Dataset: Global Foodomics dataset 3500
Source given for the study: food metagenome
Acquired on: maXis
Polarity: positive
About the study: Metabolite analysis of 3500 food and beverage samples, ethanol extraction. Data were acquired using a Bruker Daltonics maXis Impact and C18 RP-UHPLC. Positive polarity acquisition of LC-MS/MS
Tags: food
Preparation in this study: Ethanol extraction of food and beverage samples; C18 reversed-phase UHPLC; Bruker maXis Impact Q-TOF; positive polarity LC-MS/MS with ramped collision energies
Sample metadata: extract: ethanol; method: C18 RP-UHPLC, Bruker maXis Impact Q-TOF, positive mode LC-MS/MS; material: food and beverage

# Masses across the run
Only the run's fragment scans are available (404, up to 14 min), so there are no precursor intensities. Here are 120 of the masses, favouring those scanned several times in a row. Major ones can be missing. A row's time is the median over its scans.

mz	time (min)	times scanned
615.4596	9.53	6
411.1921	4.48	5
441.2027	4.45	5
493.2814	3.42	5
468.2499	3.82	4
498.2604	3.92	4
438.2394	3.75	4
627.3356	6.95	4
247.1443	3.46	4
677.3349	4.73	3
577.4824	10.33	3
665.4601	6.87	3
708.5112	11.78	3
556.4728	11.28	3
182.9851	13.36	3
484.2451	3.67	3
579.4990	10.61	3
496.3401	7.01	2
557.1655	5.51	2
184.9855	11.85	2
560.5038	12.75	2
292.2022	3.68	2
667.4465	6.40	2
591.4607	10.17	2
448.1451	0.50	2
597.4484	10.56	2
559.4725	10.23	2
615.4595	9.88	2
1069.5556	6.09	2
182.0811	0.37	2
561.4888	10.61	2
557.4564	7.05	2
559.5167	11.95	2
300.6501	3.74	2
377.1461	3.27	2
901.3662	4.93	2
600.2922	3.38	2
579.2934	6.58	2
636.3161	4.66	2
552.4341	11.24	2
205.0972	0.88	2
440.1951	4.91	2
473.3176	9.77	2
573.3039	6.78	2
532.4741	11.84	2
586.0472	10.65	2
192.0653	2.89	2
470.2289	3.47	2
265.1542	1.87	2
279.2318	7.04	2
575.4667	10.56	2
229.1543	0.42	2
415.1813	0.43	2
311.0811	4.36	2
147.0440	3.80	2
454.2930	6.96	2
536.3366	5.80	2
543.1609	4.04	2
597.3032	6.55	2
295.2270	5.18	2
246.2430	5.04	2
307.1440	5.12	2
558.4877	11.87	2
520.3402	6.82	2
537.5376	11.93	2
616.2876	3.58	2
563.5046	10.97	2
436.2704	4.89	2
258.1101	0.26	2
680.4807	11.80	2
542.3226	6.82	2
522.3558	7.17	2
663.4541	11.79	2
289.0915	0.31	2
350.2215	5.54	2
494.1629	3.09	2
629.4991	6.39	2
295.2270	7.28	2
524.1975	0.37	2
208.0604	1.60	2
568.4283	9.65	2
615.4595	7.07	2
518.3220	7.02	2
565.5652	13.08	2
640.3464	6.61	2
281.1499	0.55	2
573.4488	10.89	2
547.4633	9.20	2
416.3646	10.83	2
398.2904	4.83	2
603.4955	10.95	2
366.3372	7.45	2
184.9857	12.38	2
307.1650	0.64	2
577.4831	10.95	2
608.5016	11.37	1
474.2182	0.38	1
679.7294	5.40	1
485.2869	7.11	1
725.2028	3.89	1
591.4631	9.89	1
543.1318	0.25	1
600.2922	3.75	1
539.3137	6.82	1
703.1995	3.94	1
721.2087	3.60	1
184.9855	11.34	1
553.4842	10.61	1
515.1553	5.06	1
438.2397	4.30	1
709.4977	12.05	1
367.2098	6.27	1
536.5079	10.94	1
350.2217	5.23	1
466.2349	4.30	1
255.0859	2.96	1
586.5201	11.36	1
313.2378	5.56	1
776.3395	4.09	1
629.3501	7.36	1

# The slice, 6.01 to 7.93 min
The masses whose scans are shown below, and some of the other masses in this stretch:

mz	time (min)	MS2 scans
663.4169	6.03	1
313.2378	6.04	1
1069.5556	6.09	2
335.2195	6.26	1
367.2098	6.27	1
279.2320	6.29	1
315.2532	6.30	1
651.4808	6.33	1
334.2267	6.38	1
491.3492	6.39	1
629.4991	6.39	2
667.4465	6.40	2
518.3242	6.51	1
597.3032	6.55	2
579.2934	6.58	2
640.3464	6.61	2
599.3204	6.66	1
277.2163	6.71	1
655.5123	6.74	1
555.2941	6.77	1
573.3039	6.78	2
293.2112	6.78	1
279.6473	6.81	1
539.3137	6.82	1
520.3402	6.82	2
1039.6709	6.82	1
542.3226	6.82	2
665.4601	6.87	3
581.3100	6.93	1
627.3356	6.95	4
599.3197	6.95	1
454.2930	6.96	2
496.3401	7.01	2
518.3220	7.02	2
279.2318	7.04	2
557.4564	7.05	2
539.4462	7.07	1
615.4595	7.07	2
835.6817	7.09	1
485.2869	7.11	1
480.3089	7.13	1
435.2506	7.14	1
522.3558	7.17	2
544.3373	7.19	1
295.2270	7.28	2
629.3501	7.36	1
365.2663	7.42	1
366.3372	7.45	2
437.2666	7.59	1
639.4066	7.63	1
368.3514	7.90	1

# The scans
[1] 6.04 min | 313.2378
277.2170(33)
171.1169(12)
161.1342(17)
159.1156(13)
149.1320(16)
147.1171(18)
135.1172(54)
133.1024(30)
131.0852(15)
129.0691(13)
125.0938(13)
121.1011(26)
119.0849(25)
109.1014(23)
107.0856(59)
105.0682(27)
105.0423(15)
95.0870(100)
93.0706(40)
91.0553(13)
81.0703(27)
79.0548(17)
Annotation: Mass differences fit 2 H2O to 277.2170. Composition C18H33O4+; not identified further. (p = 1.00)

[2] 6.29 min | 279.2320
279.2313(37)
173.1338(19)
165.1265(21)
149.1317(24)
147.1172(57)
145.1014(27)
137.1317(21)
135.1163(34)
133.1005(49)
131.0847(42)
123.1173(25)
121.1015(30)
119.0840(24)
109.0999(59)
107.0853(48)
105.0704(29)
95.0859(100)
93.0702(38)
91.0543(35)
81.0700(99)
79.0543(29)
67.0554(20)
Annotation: Composition C18H31O2+; not identified further. (p = 1.00)

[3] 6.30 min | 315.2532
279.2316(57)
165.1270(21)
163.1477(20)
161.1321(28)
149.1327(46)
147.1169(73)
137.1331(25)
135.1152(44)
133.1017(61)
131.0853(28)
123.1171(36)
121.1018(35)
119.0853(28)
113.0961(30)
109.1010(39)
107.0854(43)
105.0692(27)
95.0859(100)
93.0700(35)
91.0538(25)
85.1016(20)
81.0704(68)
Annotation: Likely formula C18H34O4 ([M+H]+, ion C18H35O4+). (p = 0.92)

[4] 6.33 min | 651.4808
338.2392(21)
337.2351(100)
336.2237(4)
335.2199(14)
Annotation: Comes out with scan 3, and the two masses fit one molecule, C18H34O4, as [M+H]+ there and [2M+Na]+ here. The ion is then C36H68NaO8+.

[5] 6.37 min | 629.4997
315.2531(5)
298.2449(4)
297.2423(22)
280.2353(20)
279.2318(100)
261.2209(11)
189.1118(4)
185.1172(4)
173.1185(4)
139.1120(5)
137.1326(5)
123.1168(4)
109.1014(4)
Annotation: Composition C36H69O8+; not identified further. (p = 0.99)

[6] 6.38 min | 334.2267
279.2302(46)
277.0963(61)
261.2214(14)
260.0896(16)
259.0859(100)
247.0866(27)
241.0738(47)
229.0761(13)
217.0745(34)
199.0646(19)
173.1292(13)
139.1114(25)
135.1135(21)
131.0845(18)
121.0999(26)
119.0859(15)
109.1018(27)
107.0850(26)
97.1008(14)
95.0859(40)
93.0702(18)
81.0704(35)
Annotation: By mass alone: 139.1114 C9H15O+, 107.0850 C8H11+, 95.0859 C7H11+, 93.0702 C7H9+, 81.0704 C6H9+.

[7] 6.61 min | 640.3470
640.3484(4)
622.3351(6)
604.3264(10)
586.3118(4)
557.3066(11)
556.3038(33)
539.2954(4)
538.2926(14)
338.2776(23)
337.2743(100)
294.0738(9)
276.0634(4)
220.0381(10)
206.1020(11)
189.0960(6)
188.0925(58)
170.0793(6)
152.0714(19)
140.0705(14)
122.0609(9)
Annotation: Likely formula C29H54NO12P ([M+H]+, ion C29H55NO12P+). (p = 0.98). Class: Glycerophospholipids.
Possible structures for C29H54NO12P [M+H]+ (probability):
- 44% CCCCCC=CCC=CCCCCCCCC(=O)OCC(O)COP(=O)(O)OCCNCC1(O)OCC(O)C(O)C1O
- 27% CCCCCC=CCC=CCCCCCCCC(=O)OC(CO)COP(=O)(O)OCCNCC1(O)OCC(O)C(O)C1O
- 6% Hexosyl LPE 18:2, CCCCCC=CCC=CCCCCCCCC(=O)OC(CO)COP(=O)(O)OCCNC1OC(CO)C(O)C(O)C1O
- 23% none of these

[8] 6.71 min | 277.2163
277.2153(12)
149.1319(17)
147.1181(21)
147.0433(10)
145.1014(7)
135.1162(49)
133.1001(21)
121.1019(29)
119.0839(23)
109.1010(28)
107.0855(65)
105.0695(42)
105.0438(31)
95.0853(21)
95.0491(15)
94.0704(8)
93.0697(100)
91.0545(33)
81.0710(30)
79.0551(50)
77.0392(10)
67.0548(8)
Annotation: Composition C18H29O2+; not identified further. May be an in-source fragment. (p = 1.00)

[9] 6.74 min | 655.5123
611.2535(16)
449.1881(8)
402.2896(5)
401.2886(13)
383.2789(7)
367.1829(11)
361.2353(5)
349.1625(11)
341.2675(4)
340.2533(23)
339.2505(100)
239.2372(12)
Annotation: Ion formula probably C36H72NaO8+. Another ion of the same compound would help confirm this. (p = 0.74)

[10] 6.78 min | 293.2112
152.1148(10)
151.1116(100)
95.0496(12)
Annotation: Composition C18H29O3+; not identified further. (p = 1.00).
Possible structures for C18H28O3 [M+H]+ (probability):
- 12% CCCCCc1ccc(C=CCCCCCCC(=O)O)o1 (in silico)
- 88% none of these

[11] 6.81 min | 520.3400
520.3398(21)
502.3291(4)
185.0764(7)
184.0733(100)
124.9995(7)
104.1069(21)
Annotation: lysophosphatidylcholine; LPC 18:2; C26H50NO7P; [M+H]+. The chain is known only by its carbons and double bonds.

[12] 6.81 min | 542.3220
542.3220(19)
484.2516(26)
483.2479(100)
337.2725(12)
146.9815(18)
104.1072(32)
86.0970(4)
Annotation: Elutes with scan 11, and together they fit one molecule, C26H50NO7P, as [M+H]+ there and [M+Na]+ here. That would make the ion C26H50NNaO7P+.

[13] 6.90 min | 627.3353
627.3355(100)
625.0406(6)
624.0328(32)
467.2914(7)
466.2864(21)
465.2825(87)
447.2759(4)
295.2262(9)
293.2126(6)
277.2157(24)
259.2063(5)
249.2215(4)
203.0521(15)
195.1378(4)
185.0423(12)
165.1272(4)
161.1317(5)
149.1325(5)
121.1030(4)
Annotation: Mass differences fit C6H10O5 to 465.2825. Likely formula C30H52O12 ([M+Na]+, ion C30H52NaO12+). (p = 0.76).
Possible structures for C30H52O12 [M+Na]+ (probability):
- 16% CCCCCC=CCC=CCCCCCCCC(=O)OCC1(OC2OC(CO)C(O)C(O)C2O)OC(CO)C(O)C1O
- 9% CCCCCC=CCC=CCCCCCCCC(=O)OC1C(O)C(CO)OC1(CO)OC1OC(CO)C(O)C(O)C1O
- 9% CCCCCC=CCC=CCCCCCCCC(=O)OCC1OC(OC2(CO)OC(CO)C(O)C2O)C(O)C(O)C1O
- 4% CCCCCC=CCC=CCCCCCCCC(=O)C1(O)C(O)C(CO)OC(OC2(CO)OC(CO)C(O)C2O)C1O
- 62% none of these

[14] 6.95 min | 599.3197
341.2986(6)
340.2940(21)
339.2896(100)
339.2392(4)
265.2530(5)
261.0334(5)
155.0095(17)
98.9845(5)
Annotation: Likely formula C27H51O12P ([M+H]+, ion C27H52O12P+). (p = 0.99)

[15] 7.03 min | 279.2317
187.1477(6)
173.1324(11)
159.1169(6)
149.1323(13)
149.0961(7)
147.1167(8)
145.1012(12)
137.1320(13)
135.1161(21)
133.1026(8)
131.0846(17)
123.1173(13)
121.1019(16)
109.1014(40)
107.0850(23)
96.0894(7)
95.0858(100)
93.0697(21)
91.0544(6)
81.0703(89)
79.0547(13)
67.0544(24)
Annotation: Composition C18H31O2+; not identified further. (p = 1.00)

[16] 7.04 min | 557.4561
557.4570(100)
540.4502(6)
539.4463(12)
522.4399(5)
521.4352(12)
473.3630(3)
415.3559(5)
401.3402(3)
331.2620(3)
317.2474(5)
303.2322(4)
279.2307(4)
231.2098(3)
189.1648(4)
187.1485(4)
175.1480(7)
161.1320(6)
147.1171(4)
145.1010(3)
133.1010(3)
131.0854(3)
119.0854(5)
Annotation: Ion formula probably C36H61O4+. (p = 0.81)

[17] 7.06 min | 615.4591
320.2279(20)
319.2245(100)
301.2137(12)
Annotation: Composition C36H64NaO6+; not identified further. (p = 0.96)

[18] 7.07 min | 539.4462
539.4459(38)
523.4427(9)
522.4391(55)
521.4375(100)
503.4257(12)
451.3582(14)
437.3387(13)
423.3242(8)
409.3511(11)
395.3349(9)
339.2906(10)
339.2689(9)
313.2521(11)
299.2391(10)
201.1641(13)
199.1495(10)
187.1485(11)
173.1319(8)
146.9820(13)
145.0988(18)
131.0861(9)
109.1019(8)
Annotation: Mass differences fit 2 H2O to 503.4257. Ion formula probably C36H59O3+.

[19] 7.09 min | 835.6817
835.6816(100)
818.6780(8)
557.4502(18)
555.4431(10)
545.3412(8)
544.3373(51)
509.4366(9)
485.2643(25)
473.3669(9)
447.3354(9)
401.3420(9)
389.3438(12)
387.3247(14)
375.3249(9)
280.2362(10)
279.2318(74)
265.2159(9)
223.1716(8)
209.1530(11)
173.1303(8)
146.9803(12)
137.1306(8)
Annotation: Ion formula probably C54H91O6+.

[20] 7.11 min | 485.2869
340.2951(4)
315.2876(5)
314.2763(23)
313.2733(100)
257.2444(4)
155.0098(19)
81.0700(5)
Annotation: LPG 16:0, C22H45O9P, [M+H]+ (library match).

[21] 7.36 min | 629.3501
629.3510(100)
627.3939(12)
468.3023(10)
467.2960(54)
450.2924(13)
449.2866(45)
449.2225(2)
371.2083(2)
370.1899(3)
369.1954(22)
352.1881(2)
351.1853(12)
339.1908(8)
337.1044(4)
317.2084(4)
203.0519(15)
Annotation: Mass differences fit C6H10O5 to 467.2960, C6H12O6 to 449.2866. Likely formula C30H54O12 ([M+Na]+, ion C30H54NaO12+). (p = 0.90).
Possible structures for C30H54O12 [M+Na]+ (probability):
- 8% CCCCCCCCC=CCCCCCCCC(=O)OCC1OC(CO)(OC2OC(CO)C(O)C(O)C2O)C(O)C1O
- 7% CCCCCCCCC=CCCCCCCCC(=O)OC1C(O)C(CO)OC1(CO)OC1OC(CO)C(O)C(O)C1O
- 6% CCCCCCCCC=CCCCCCCCC(=O)OCC1OC(OC2OC(CO)C(O)C(O)C2O)C(O)C(O)C1O
- 3% CCCCCCCCC=CCCCCCCCC(=O)OCC1(OC2OC(CO)C(O)C(O)C2O)OC(CO)C(O)C1O
- 76% none of these

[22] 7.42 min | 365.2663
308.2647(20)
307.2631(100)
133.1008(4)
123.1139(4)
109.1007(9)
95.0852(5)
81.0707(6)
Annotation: By mass alone: 109.1007 C8H13+. Tentative formulas, best first: C20H38NaO4+ 0.13.

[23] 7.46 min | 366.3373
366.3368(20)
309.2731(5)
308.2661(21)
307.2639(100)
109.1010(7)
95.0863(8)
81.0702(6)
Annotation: Likely formula C23H44NO2 ([M]+, ion C23H44NO2+). (p = 0.90)

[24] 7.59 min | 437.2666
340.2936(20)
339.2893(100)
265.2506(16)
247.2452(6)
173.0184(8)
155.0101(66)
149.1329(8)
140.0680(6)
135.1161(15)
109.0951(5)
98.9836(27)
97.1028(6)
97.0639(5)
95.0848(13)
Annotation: Likely formula C21H41O7P ([M+H]+, ion C21H42O7P+). (p = 0.98) Class: Glycerophospholipids.

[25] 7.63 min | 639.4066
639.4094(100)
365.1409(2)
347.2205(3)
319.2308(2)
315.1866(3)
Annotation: Ion formula probably C33H60NaO10+. A better scan would help confirm this. (p = 0.69).
Possible structures for C33H60O10 [M+Na]+ (probability):
- 11% Nonoxynol-9, CCCCCCCCCc1ccc(OCCOCCOCCOCCOCCOCCOCCOCCOCCO)cc1
- 4% CC(C)OC(C)C(=O)C(C)(C)C(C)(C)OCC(=O)C(C)(C)OCCOC(C)(C)C(=O)C(C)OC(C)(C)C(C)(C)C(=O)CO
- 85% none of these

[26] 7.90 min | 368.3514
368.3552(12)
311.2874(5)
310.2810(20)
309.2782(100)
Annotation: Mass differences fit C3H9N to 309.2782. Likely formula C23H46NO2 ([M]+, ion C23H46NO2+). (p = 0.83)

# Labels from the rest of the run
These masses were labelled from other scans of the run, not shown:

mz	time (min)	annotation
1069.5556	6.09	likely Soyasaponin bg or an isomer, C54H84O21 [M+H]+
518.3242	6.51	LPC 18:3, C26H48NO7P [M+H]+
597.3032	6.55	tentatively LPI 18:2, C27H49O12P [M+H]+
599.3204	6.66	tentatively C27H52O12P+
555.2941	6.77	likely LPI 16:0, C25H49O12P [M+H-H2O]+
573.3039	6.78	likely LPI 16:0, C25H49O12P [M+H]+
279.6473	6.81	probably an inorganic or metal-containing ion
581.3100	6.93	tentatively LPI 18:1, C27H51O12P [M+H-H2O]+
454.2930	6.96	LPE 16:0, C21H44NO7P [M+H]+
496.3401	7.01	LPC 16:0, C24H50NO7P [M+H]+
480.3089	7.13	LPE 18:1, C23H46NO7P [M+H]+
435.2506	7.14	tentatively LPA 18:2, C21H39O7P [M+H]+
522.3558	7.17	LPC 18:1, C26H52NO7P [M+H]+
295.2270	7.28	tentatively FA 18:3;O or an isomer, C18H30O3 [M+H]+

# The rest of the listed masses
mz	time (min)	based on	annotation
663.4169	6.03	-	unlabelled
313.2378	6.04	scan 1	C18H33O4+
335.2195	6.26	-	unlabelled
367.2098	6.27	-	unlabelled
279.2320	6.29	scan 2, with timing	probably [M+H-2H2O]+ of the molecule that gives 315.2532 (C18H34O4)
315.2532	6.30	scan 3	probably C18H34O4 [M+H]+
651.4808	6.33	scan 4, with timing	probably [2M+Na]+ of the molecule that gives 315.2532 (C18H34O4)
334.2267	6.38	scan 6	unlabelled
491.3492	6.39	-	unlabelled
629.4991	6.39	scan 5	C36H69O8+
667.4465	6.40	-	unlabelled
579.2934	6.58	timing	probably [M+H-H2O]+ of the molecule that gives 597.3032 (tentatively LPI 18:2)
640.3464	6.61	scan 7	probably C29H54NO12P [M+H]+
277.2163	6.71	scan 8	C18H29O2+
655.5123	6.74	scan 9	tentatively C36H72NaO8+
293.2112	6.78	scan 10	C18H29O3+
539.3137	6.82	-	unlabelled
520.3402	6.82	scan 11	LPC 18:2, C26H50NO7P [M+H]+
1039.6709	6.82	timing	probably [2M+H]+ of the molecule that gives 520.3402 (LPC 18:2)
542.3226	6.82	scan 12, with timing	probably [M+Na]+ of the molecule that gives 520.3402 (LPC 18:2)
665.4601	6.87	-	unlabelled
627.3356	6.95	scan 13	probably C30H52O12 [M+Na]+
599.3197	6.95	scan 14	probably C27H51O12P [M+H]+
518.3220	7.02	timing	probably [M+Na]+ of the molecule that gives 496.3401 (LPC 16:0)
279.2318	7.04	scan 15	C18H31O2+
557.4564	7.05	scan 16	tentatively C36H61O4+
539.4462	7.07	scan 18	tentatively C36H59O3+
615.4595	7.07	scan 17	C36H64NaO6+
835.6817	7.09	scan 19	tentatively C54H91O6+
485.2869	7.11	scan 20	putatively LPG 16:0, C22H45O9P [M+H]+
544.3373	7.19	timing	probably [M+Na]+ of the molecule that gives 522.3558 (LPC 18:1)
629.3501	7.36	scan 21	probably C30H54O12 [M+Na]+
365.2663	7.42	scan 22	unlabelled
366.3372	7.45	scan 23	probably C23H44NO2 [M]+
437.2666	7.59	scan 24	probably C21H41O7P [M+H]+
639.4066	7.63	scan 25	tentatively C33H60NaO10+
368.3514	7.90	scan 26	probably C23H46NO2 [M]+

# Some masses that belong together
- At 6.30 min, 3 masses probably come from one molecule, C18H34O4: 315.2532 [M+H]+, 279.2320 [M+H-2H2O]+ and 651.4808 [2M+Na]+.
- At 6.55 min, 2 masses probably come from one molecule, tentatively LPI 18:2 (C27H49O12P): 597.3032 [M+H]+ and 579.2934 [M+H-H2O]+.
- At 6.82 min, 3 masses probably come from one molecule, LPC 18:2 (C26H50NO7P): 520.3402 [M+H]+, 542.3226 [M+Na]+ and 1039.6709 [2M+H]+.
- At 7.01 min, 2 masses probably come from one molecule, LPC 16:0 (C24H50NO7P): 496.3401 [M+H]+ and 518.3220 [M+Na]+.
- At 7.17 min, 2 masses probably come from one molecule, LPC 18:1 (C26H52NO7P): 522.3558 [M+H]+ and 544.3373 [M+Na]+.